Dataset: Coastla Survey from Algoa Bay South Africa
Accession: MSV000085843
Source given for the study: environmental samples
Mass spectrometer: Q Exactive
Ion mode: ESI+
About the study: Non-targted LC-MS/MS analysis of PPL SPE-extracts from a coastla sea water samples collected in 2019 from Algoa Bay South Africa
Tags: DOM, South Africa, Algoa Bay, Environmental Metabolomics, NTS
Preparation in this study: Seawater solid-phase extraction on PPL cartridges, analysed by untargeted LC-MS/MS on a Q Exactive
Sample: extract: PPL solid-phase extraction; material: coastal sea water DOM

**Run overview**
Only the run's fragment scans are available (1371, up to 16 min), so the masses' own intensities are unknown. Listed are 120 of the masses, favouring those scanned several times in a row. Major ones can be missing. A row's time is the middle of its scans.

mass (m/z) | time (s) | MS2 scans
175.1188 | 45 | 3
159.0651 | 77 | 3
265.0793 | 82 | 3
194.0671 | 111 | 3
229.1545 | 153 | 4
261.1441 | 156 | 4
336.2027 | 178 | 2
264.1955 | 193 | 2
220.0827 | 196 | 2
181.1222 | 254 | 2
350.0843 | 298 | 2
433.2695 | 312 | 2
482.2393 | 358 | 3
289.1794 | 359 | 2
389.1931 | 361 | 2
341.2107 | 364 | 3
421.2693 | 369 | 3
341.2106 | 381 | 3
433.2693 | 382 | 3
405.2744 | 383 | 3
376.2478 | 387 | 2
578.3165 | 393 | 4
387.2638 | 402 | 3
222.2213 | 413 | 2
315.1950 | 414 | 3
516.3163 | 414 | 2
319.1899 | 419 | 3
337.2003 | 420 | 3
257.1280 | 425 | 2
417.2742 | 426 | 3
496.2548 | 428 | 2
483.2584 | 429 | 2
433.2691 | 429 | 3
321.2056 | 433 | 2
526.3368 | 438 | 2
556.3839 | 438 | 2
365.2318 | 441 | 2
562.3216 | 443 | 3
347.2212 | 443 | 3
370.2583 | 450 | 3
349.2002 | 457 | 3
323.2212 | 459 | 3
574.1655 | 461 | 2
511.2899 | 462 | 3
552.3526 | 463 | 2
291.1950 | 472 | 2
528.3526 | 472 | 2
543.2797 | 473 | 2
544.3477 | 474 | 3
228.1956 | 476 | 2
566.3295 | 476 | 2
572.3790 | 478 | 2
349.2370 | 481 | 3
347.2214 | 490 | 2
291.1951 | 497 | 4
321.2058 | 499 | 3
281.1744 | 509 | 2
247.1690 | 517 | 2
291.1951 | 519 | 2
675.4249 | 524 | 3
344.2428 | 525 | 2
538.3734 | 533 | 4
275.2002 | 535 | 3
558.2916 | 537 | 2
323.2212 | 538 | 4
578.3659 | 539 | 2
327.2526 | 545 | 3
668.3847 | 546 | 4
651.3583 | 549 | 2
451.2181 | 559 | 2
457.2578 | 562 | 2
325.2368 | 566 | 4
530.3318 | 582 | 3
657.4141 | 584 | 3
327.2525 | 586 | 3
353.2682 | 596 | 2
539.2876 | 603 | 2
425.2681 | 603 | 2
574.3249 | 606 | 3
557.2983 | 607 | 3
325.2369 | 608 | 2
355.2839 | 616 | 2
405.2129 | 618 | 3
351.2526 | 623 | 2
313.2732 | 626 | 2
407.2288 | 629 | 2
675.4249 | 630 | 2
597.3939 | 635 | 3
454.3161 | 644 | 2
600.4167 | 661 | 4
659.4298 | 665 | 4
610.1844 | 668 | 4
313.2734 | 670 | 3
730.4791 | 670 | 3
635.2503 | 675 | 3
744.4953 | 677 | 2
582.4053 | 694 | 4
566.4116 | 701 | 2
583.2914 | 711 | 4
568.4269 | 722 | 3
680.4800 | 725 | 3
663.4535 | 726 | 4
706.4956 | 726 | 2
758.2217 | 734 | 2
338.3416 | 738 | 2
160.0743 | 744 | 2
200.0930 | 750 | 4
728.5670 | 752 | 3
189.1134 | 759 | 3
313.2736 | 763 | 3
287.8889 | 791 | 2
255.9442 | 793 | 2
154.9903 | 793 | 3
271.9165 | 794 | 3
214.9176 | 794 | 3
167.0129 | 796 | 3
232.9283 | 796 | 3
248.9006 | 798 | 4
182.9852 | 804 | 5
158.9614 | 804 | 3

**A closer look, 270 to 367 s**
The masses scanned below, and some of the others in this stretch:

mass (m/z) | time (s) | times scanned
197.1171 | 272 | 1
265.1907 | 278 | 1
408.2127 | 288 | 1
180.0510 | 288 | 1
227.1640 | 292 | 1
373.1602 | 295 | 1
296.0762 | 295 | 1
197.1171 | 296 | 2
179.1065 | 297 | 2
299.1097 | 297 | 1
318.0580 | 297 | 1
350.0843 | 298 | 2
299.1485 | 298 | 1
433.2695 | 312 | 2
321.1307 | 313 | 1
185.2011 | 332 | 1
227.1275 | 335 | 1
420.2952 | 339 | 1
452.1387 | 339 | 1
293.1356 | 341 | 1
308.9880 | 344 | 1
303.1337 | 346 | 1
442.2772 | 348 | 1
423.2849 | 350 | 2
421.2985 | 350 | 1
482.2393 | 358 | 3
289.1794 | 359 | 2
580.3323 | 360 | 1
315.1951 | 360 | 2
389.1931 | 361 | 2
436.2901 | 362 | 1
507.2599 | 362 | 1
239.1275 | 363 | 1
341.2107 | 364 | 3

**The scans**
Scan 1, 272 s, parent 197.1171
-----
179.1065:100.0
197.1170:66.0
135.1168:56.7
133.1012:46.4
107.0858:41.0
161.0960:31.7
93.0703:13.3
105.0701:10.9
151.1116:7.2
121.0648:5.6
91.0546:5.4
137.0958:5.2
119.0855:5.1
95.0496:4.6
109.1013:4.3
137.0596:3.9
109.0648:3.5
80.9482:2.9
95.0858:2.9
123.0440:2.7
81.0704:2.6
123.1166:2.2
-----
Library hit: Loliolide; C11H16O3; [M+H]+; CC1(C)CC(O)CC2(C)OC(=O)C=C12. (Organoheterocyclic compounds / Benzofurans).
Peak assignments: m/z 197.1170 precursor | m/z 179.1065 C11H15O2+ (loss of H2O) | m/z 161.0960 C11H13O+ (loss of 2 H2O) | m/z 151.1116 C10H15O+ (loss of CH2O2) | m/z 137.0958 C9H13O+ (loss of C2H4O2) | m/z 137.0596 C8H9O2+ (loss of C3H8O) | m/z 135.1168 C10H15+ (loss of CH2O3) | m/z 123.1166 C9H15+ (loss of C2H2O3) | m/z 123.0440 C7H7O2+ (loss of C4H10O) | m/z 121.0648 C8H9O+ (loss of C3H8O2) | m/z 119.0855 C9H11+ (loss of C2H6O3) | m/z 109.1013 C8H13+ (loss of C3H4O3) | m/z 109.0648 C7H9O+ (loss of C4H8O2) | m/z 107.0858 C8H11+ (loss of C3H6O3) | m/z 105.0701 C8H9+ (loss of C3H8O3) | m/z 95.0858 C7H11+ | m/z 95.0496 C6H7O+ | m/z 93.0703 C7H9+ | m/z 91.0546 C7H7+ | m/z 81.0704 C6H9+

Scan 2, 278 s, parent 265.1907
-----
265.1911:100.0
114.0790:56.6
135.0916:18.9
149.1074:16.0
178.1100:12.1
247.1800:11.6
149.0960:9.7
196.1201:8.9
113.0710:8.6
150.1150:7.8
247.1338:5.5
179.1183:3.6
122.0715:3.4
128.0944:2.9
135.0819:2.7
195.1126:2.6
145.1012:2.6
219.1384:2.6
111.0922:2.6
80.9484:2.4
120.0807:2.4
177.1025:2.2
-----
Best ion formula, uncertain: C15H25N2O2+.
Peak assignments: m/z 265.1911 precursor | m/z 247.1800 C15H23N2O+ (loss of H2O) | m/z 219.1384 C14H19O2+ (loss of CH6N2) | m/z 196.1201 C10H16N2O2+• | m/z 195.1126 C10H15N2O2+ (loss of C5H10) | m/z 179.1183 C10H15N2O+ (loss of C5H10O) | m/z 178.1100 C10H14N2O+• | m/z 150.1150 C9H14N2+• | m/z 149.1074 C9H13N2+ | m/z 149.0960 C10H13O+ | m/z 145.1012 C11H13+ | m/z 135.0916 C8H11N2+ | m/z 120.0807 C8H10N+ | m/z 113.0710 C5H9N2O+ | m/z 111.0922 C6H11N2+

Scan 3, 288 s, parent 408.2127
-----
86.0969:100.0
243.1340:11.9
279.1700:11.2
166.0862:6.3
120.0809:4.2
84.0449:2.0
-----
Likely formula C20H29N3O6 ([M+H]+, ion C20H30N3O6+). Likely class: Carboxylic acids and derivatives.
Peak assignments: m/z 279.1700 C15H23N2O3+ | m/z 243.1340 C11H19N2O4+ | m/z 166.0862 C9H12NO2+ | m/z 120.0809 C8H10N+ | m/z 86.0969 C5H12N+
Candidates for C20H29N3O6 [M+H]+, with the chance of each: CC(C)CC(NC(=O)CCC(N)C(=O)O)C(=O)NC(Cc1ccccc1)C(=O)O (in silico), p=0.20 | CCC(C)C(NC(=O)CCC(N)C(=O)O)C(=O)NC(Cc1ccccc1)C(=O)O, p=0.12 | none of these, p=0.68

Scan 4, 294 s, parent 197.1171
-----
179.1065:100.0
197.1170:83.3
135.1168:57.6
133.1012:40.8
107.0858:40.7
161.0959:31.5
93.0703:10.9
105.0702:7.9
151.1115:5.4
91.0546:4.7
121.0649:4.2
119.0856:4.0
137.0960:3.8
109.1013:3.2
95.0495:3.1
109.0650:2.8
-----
Level 2: Loliolide | C11H16O3 | [M+H]+ | CC1(C)CC(O)CC2(C)OC(=O)C=C12. (Organoheterocyclic compounds / Benzofurans).
Peak assignments: m/z 197.1170 precursor | m/z 179.1065 C11H15O2+ (loss of H2O) | m/z 161.0959 C11H13O+ (loss of 2 H2O) | m/z 151.1115 C10H15O+ (loss of CH2O2) | m/z 137.0960 C9H13O+ (loss of C2H4O2) | m/z 135.1168 C10H15+ (loss of CH2O3) | m/z 121.0649 C8H9O+ (loss of C3H8O2) | m/z 119.0856 C9H11+ (loss of C2H6O3) | m/z 109.1013 C8H13+ (loss of C3H4O3) | m/z 109.0650 C7H9O+ (loss of C4H8O2) | m/z 107.0858 C8H11+ (loss of C3H6O3) | m/z 105.0702 C8H9+ (loss of C3H8O3) | m/z 95.0495 C6H7O+ | m/z 93.0703 C7H9+ | m/z 91.0546 C7H7+

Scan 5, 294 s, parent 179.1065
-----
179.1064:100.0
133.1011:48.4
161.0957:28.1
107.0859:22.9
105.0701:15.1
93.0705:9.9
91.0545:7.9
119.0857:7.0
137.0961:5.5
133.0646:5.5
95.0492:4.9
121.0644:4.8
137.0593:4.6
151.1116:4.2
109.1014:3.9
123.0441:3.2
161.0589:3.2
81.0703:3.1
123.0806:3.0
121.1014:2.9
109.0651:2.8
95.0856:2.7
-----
Elutes with scan 4, and the two masses fit one molecule, C11H16O3, as [M+H]+ there and [M+H-H2O]+ here. So this ion is probably C11H15O2+.
Peak assignments: m/z 179.1064 precursor | m/z 161.0957 C11H13O+ (loss of H2O) | m/z 151.1116 C10H15O+ (loss of CO) | m/z 137.0961 C9H13O+ (loss of C2H2O) | m/z 137.0593 C8H9O2+ (loss of C3H6) | m/z 133.0646 C9H9O+ (loss of C2H6O) | m/z 123.0806 C8H11O+ (loss of C3H4O) | m/z 123.0441 C7H7O2+ (loss of C4H8) | m/z 121.0644 C8H9O+ (loss of C3H6O) | m/z 119.0857 C9H11+ (loss of C2H4O2) | m/z 109.1014 C8H13+ (loss of C3H2O2) | m/z 109.0651 C7H9O+ (loss of C4H6O) | m/z 107.0859 C8H11+ (loss of C3H4O2) | m/z 105.0701 C8H9+ (loss of C3H6O2) | m/z 95.0856 C7H11+ (loss of C4H4O2) | m/z 95.0492 C6H7O+ (loss of C5H8O) | m/z 93.0705 C7H9+ (loss of C4H6O2) | m/z 91.0545 C7H7+ (loss of C4H8O2) | m/z 81.0703 C6H9+ (loss of C5H6O2)

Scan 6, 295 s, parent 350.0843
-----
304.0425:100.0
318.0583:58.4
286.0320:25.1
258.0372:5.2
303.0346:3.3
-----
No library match. Formula candidates: C20H16NO3S+, score 0.57; C14H17NNaO8+, score 0.42. If C20H16NO3S+: peaks explained: 318.0583 C19H12NO2S+, 304.0425 C18H10NO2S+. Neutral losses: CH4O to 318.0583, C2H6O to 304.0425.

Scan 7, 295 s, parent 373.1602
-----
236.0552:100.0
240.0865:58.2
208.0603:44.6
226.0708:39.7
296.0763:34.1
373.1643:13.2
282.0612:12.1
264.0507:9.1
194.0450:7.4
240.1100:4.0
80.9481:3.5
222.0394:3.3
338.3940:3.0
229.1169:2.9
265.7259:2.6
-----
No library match. Formula candidates: C16H25N2O8+, score 0.34.

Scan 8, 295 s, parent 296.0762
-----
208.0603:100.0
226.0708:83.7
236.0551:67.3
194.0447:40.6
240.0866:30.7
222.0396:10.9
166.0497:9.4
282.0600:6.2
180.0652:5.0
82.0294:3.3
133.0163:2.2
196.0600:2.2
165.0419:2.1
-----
Best ion formula, uncertain: C13H14NO7+.
Peak assignments: m/z 240.0866 C11H14NO5+ (loss of C2O2) | m/z 236.0551 C11H10NO5+ (loss of C2H4O2) | m/z 226.0708 C10H12NO5+ (loss of C3H2O2) | m/z 222.0396 C10H8NO5+ (loss of C3H6O2) | m/z 208.0603 C10H10NO4+ (loss of C3H4O3) | m/z 194.0447 C9H8NO4+ | m/z 180.0652 C9H10NO3+ | m/z 166.0497 C8H8NO3+

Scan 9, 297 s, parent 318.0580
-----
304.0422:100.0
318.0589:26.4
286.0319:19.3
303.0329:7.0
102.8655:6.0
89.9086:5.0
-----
Best ion formula, uncertain: C13H13NNaO7+. This ion alone may not settle the call.

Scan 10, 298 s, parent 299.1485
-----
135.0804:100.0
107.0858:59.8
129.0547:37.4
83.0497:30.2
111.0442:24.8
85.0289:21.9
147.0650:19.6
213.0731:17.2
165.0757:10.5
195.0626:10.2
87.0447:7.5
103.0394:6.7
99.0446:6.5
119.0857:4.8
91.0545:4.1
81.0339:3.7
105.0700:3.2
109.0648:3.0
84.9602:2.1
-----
Likely formula C15H22O6 ([M+H]+, ion C15H23O6+).
Peak assignments: m/z 165.0757 C6H13O5+ | m/z 147.0650 C6H11O4+ | m/z 135.0804 C9H11O+ | m/z 129.0547 C6H9O3+ | m/z 119.0857 C9H11+ | m/z 111.0442 C6H7O2+ | m/z 107.0858 C8H11+ | m/z 103.0394 C4H7O3+ | m/z 99.0446 C5H7O2+ | m/z 91.0545 C7H7+ | m/z 87.0447 C4H7O2+ | m/z 85.0289 C4H5O2+ | m/z 83.0497 C5H7O+
Candidates for C15H22O6 [M+H]+, with the chance of each: Cc1ccc(C2OCC(O)C(C(O)C(O)CO)O2)cc1C, p=0.17 | Cc1ccc(C2OC(CO)C(O)C(C(O)CO)O2)cc1C, p=0.08 | Cc1ccc(C2OCC(O)C(C(O)C(O)CO)O2)c(C)c1, p=0.06 | none of these, p=0.69

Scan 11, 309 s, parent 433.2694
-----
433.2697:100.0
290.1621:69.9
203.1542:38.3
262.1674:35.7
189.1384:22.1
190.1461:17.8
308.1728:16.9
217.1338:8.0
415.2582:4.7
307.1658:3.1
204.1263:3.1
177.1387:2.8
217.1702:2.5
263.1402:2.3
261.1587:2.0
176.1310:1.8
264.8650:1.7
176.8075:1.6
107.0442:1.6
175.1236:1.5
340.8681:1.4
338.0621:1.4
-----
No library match. Formula candidates: C24H37N2O5+, score 0.94. Top candidate: [M+H]+ of C24H36N2O5. If C24H37N2O5+: assigned product ions: 307.1658 C16H23N2O4+, 217.1338 C13H17N2O+, 203.1542 C13H19N2+, 189.1384 C12H17N2+.

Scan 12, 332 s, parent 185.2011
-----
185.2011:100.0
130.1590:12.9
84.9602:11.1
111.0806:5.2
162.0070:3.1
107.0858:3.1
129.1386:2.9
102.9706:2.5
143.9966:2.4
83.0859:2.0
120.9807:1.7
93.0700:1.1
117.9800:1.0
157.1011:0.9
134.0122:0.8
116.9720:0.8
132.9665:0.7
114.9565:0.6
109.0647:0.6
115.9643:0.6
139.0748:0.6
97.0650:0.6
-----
Best ion formula, uncertain: C11H25N2+.

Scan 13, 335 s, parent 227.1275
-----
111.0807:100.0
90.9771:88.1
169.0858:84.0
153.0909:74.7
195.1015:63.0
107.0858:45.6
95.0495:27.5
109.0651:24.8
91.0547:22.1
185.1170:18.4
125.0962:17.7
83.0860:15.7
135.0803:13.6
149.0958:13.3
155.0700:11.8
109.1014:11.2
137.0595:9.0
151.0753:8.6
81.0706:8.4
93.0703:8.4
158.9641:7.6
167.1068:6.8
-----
Likely formula C12H18O4 ([M+H]+, ion C12H19O4+). Likely class: Keto acids and derivatives.
Peak assignments: m/z 195.1015 C11H15O3+ (loss of CH4O) | m/z 185.1170 C10H17O3+ (loss of C2H2O) | m/z 169.0858 C9H13O3+ (loss of C3H6O) | m/z 167.1068 C10H15O2+ (loss of C2H4O2) | m/z 155.0700 C8H11O3+ (loss of C4H8O) | m/z 153.0909 C9H13O2+ (loss of C3H6O2) | m/z 151.0753 C9H11O2+ (loss of C3H8O2) | m/z 149.0958 C10H13O+ (loss of C2H6O3) | m/z 137.0595 C8H9O2+ (loss of C4H10O2) | m/z 135.0803 C9H11O+ (loss of C3H8O3) | m/z 125.0962 C8H13O+ | m/z 111.0807 C7H11O+ | m/z 109.1014 C8H13+ | m/z 109.0651 C7H9O+ | m/z 107.0858 C8H11+ | m/z 95.0495 C6H7O+ | m/z 93.0703 C7H9+ | m/z 91.0547 C7H7+ | m/z 83.0860 C6H11+ | m/z 81.0706 C6H9+

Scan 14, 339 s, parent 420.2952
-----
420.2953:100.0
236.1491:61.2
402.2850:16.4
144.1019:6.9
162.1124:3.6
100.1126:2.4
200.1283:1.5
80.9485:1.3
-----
C21H42NO7+ fits the precursor's mass; [M+H]+ of C21H41NO7. Structure not assigned.
Peak assignments: m/z 420.2953 precursor | m/z 402.2850 C21H40NO6+ (loss of H2O) | m/z 236.1491 C10H22NO5+ | m/z 162.1124 C7H16NO3+ | m/z 144.1019 C7H14NO2+

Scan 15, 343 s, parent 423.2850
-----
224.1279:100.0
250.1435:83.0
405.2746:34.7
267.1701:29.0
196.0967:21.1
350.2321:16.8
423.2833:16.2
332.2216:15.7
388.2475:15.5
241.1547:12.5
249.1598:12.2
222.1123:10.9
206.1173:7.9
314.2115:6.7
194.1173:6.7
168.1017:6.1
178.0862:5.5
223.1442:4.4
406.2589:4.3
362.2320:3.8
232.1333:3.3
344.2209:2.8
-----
Likely formula C23H38N2O5 ([M+H]+, ion C23H39N2O5+).
Peak assignments: m/z 423.2833 precursor | m/z 406.2589 C23H36NO5+ (loss of NH3) | m/z 405.2746 C23H37N2O4+ (loss of H2O) | m/z 350.2321 C20H32NO4+ (loss of C3H7NO) | m/z 332.2216 C20H30NO3+ (loss of C3H9NO2) | m/z 314.2115 C20H28NO2+ | m/z 267.1701 C14H23N2O3+ | m/z 250.1435 C14H20NO3+ | m/z 249.1598 C14H21N2O2+ | m/z 241.1547 C12H21N2O3+ | m/z 224.1279 C12H18NO3+ | m/z 223.1442 C12H19N2O2+ | m/z 222.1123 C12H16NO3+ | m/z 206.1173 C12H16NO2+ | m/z 196.0967 C10H14NO3+ | m/z 194.1173 C11H16NO2+ | m/z 178.0862 C10H12NO2+ | m/z 168.1017 C9H14NO2+

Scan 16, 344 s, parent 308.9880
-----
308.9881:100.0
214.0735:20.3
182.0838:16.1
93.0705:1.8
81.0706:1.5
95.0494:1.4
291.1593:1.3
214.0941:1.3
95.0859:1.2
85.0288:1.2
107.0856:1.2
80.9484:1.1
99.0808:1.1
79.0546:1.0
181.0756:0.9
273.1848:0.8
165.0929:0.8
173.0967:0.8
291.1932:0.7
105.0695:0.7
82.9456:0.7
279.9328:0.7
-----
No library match. No confident formula. By mass alone: 107.0856 C8H11+, 99.0808 C6H11O+, 95.0859 C7H11+, 95.0494 C6H7O+, 93.0705 C7H9+, 85.0288 C4H5O2+.

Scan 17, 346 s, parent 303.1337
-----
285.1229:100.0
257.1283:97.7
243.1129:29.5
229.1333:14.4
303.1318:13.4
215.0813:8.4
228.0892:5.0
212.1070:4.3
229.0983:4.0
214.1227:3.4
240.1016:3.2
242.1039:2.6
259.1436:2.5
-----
Likely formula C16H18N2O4 ([M+H]+, ion C16H19N2O4+).
Peak assignments: m/z 303.1318 precursor | m/z 285.1229 C16H17N2O3+ (loss of H2O) | m/z 257.1283 C15H17N2O2+ (loss of CH2O2) | m/z 243.1129 C14H15N2O2+ (loss of C2H4O2) | m/z 229.1333 C14H17N2O+ (loss of C2H2O3) | m/z 229.0983 C13H13N2O2+ (loss of C3H6O2) | m/z 215.0813 C12H11N2O2+ (loss of C4H8O2) | m/z 212.1070 C14H14NO+ (loss of C2H5NO3)
Candidates for C16H18N2O4 [M+H]+, with the chance of each: C=CC1=C(C)C(=CC2=C(C)C(CCC(=O)O)C(=O)N2)NC1=O, p=0.38 | C=CC1=C(C)C(=O)NC1=CC1=C(C)C(CCC(=O)O)C(=O)N1, p=0.35 | none of these, p=0.27

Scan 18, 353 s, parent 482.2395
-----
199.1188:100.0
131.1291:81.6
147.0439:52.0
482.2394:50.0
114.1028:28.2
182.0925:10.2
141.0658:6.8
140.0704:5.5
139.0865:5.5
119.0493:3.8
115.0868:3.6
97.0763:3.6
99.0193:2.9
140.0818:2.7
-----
Best ion formula, uncertain: C25H32N5O5+.
Peak assignments: m/z 482.2394 precursor | m/z 199.1188 C8H15N4O2+ | m/z 182.0925 C8H12N3O2+ | m/z 147.0439 C9H7O2+ | m/z 141.0658 C6H9N2O2+ | m/z 140.0704 C7H10NO2+ | m/z 139.0865 C7H11N2O+ | m/z 131.1291 C5H15N4+ | m/z 114.1028 C5H12N3+

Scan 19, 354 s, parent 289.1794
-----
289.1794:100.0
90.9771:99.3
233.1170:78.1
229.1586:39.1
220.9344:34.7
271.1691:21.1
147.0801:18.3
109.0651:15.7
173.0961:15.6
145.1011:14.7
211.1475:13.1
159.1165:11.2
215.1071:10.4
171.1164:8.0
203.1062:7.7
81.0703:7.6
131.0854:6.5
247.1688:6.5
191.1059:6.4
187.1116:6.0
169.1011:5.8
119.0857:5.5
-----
Ion formula C18H25O3+; adduct and structure open.
Peak assignments: m/z 289.1794 precursor | m/z 271.1691 C18H23O2+ (loss of H2O) | m/z 247.1688 C16H23O2+ (loss of C2H2O) | m/z 233.1170 C14H17O3+ (loss of C4H8) | m/z 229.1586 C16H21O+ (loss of C2H4O2) | m/z 215.1071 C14H15O2+ (loss of C4H10O) | m/z 211.1475 C16H19+ (loss of C2H6O3) | m/z 203.1062 C13H15O2+ (loss of C5H10O) | m/z 187.1116 C13H15O+ | m/z 173.0961 C12H13O+ | m/z 171.1164 C13H15+ | m/z 169.1011 C13H13+ | m/z 159.1165 C12H15+ | m/z 147.0801 C10H11O+ | m/z 145.1011 C11H13+ | m/z 131.0854 C10H11+ | m/z 119.0857 C9H11+ | m/z 109.0651 C7H9O+ | m/z 81.0703 C6H9+

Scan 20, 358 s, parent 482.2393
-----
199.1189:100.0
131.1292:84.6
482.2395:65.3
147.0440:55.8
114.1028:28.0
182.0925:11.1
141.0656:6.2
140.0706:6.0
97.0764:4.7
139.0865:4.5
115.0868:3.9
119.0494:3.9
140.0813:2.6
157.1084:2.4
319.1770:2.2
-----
Best ion formula, uncertain: C25H32N5O5+.
Peak assignments: m/z 482.2395 precursor | m/z 199.1189 C8H15N4O2+ | m/z 182.0925 C8H12N3O2+ | m/z 147.0440 C9H7O2+ | m/z 141.0656 C6H9N2O2+ | m/z 140.0706 C7H10NO2+ | m/z 139.0865 C7H11N2O+ | m/z 131.1292 C5H15N4+ | m/z 114.1028 C5H12N3+ | m/z 97.0764 C5H9N2+

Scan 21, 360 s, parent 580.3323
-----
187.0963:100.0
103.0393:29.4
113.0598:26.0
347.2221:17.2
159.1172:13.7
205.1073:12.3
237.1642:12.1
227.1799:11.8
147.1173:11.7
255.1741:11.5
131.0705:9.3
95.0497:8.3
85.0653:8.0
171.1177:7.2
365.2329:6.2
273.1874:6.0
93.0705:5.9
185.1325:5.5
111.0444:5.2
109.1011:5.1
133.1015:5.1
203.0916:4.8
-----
Likely formula C27H46O12 ([M+NH4]+, ion C27H50NO12+).
Peak assignments: m/z 255.1741 C18H23O+ | m/z 237.1642 C18H21+ | m/z 227.1799 C17H23+ | m/z 205.1073 C9H17O5+ | m/z 203.0916 C9H15O5+ | m/z 187.0963 C9H15O4+ | m/z 185.1325 C14H17+ | m/z 171.1177 C13H15+ | m/z 159.1172 C12H15+ | m/z 147.1173 C11H15+ | m/z 131.0705 C6H11O3+ | m/z 113.0598 C6H9O2+ | m/z 111.0444 C6H7O2+ | m/z 109.1011 C8H13+ | m/z 103.0393 C4H7O3+ | m/z 95.0497 C6H7O+ | m/z 93.0705 C7H9+ | m/z 85.0653 C5H9O+

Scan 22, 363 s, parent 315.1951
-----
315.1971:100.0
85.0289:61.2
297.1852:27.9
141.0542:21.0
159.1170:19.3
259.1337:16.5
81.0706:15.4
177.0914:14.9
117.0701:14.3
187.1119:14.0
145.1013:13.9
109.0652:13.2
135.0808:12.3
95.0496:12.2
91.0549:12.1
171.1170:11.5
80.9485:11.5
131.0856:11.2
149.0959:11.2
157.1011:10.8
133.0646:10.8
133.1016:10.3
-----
Ion formula C20H27O3+; adduct and structure open.
Peak assignments: m/z 315.1971 precursor | m/z 297.1852 C20H25O2+ (loss of H2O) | m/z 259.1337 C16H19O3+ (loss of C4H8) | m/z 187.1119 C13H15O+ | m/z 177.0914 C11H13O2+ | m/z 171.1170 C13H15+ | m/z 159.1170 C12H15+ | m/z 157.1011 C12H13+ | m/z 149.0959 C10H13O+ | m/z 145.1013 C11H13+ | m/z 141.0542 C7H9O3+ | m/z 135.0808 C9H11O+ | m/z 133.0646 C9H9O+ | m/z 131.0856 C10H11+ | m/z 117.0701 C9H9+ | m/z 109.0652 C7H9O+ | m/z 95.0496 C6H7O+ | m/z 91.0549 C7H7+ | m/z 85.0289 C4H5O2+ | m/z 81.0706 C6H9+

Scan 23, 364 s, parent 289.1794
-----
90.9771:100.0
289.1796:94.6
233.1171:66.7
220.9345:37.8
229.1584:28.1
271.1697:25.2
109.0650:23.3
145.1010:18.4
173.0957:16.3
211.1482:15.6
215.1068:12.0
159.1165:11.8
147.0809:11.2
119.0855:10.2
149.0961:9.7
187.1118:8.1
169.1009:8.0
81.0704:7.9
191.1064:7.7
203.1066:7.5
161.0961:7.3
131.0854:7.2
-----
Ion formula C18H25O3+; adduct and structure open.
Peak assignments: m/z 289.1796 precursor | m/z 271.1697 C18H23O2+ (loss of H2O) | m/z 233.1171 C14H17O3+ (loss of C4H8) | m/z 229.1584 C16H21O+ (loss of C2H4O2) | m/z 215.1068 C14H15O2+ (loss of C4H10O) | m/z 211.1482 C16H19+ (loss of C2H6O3) | m/z 203.1066 C13H15O2+ (loss of C5H10O) | m/z 191.1064 C12H15O2+ (loss of C6H10O) | m/z 187.1118 C13H15O+ | m/z 173.0957 C12H13O+ | m/z 169.1009 C13H13+ | m/z 161.0961 C11H13O+ | m/z 159.1165 C12H15+ | m/z 149.0961 C10H13O+ | m/z 147.0809 C10H11O+ | m/z 145.1010 C11H13+ | m/z 131.0854 C10H11+ | m/z 119.0855 C9H11+ | m/z 109.0650 C7H9O+ | m/z 81.0704 C6H9+

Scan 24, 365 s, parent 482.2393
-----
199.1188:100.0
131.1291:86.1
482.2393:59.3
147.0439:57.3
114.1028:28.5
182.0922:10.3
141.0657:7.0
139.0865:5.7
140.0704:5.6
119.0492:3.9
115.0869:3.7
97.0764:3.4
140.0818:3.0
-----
Best ion formula, uncertain: C25H32N5O5+.
Peak assignments: m/z 482.2393 precursor | m/z 199.1188 C8H15N4O2+ | m/z 182.0922 C8H12N3O2+ | m/z 147.0439 C9H7O2+ | m/z 141.0657 C6H9N2O2+ | m/z 140.0704 C7H10NO2+ | m/z 139.0865 C7H11N2O+ | m/z 131.1291 C5H15N4+ | m/z 114.1028 C5H12N3+

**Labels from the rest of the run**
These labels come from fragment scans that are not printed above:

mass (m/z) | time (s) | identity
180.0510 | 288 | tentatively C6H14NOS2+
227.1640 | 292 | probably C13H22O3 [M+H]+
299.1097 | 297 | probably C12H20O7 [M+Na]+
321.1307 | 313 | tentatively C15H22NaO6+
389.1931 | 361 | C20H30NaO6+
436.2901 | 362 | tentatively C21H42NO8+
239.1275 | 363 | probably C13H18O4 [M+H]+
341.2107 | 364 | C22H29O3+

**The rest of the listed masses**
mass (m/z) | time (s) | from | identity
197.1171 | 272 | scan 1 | putatively Loliolide, C11H16O3 [M+H]+
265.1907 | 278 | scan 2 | tentatively C15H25N2O2+
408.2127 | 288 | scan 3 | probably C20H29N3O6 [M+H]+
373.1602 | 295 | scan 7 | no label
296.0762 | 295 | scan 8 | tentatively C13H14NO7+
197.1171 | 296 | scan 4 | putatively Loliolide, C11H16O3 [M+H]+
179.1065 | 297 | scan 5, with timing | probably [M+H-H2O]+ of the molecule that gives 197.1171 (putatively Loliolide)
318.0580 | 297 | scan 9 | tentatively C13H13NNaO7+
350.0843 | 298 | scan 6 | no label
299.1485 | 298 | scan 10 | probably C15H22O6 [M+H]+
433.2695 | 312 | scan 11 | no label
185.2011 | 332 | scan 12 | tentatively C11H25N2+
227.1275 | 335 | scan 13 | probably C12H18O4 [M+H]+
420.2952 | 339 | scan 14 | probably C21H41NO7 [M+H]+
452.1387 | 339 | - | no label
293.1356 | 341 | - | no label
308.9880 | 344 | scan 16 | no label
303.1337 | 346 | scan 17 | probably C16H18N2O4 [M+H]+
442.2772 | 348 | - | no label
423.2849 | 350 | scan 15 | probably C23H38N2O5 [M+H]+
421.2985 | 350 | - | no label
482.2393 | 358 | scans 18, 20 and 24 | tentatively C25H32N5O5+
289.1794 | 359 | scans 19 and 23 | C18H25O3+
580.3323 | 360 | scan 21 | probably C27H46O12 [M+NH4]+
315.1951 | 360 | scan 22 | C20H27O3+
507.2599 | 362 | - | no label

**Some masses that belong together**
- At 296 s, 2 masses probably come from one molecule, putatively Loliolide (C11H16O3): 197.1171 [M+H]+ and 179.1065 [M+H-H2O]+.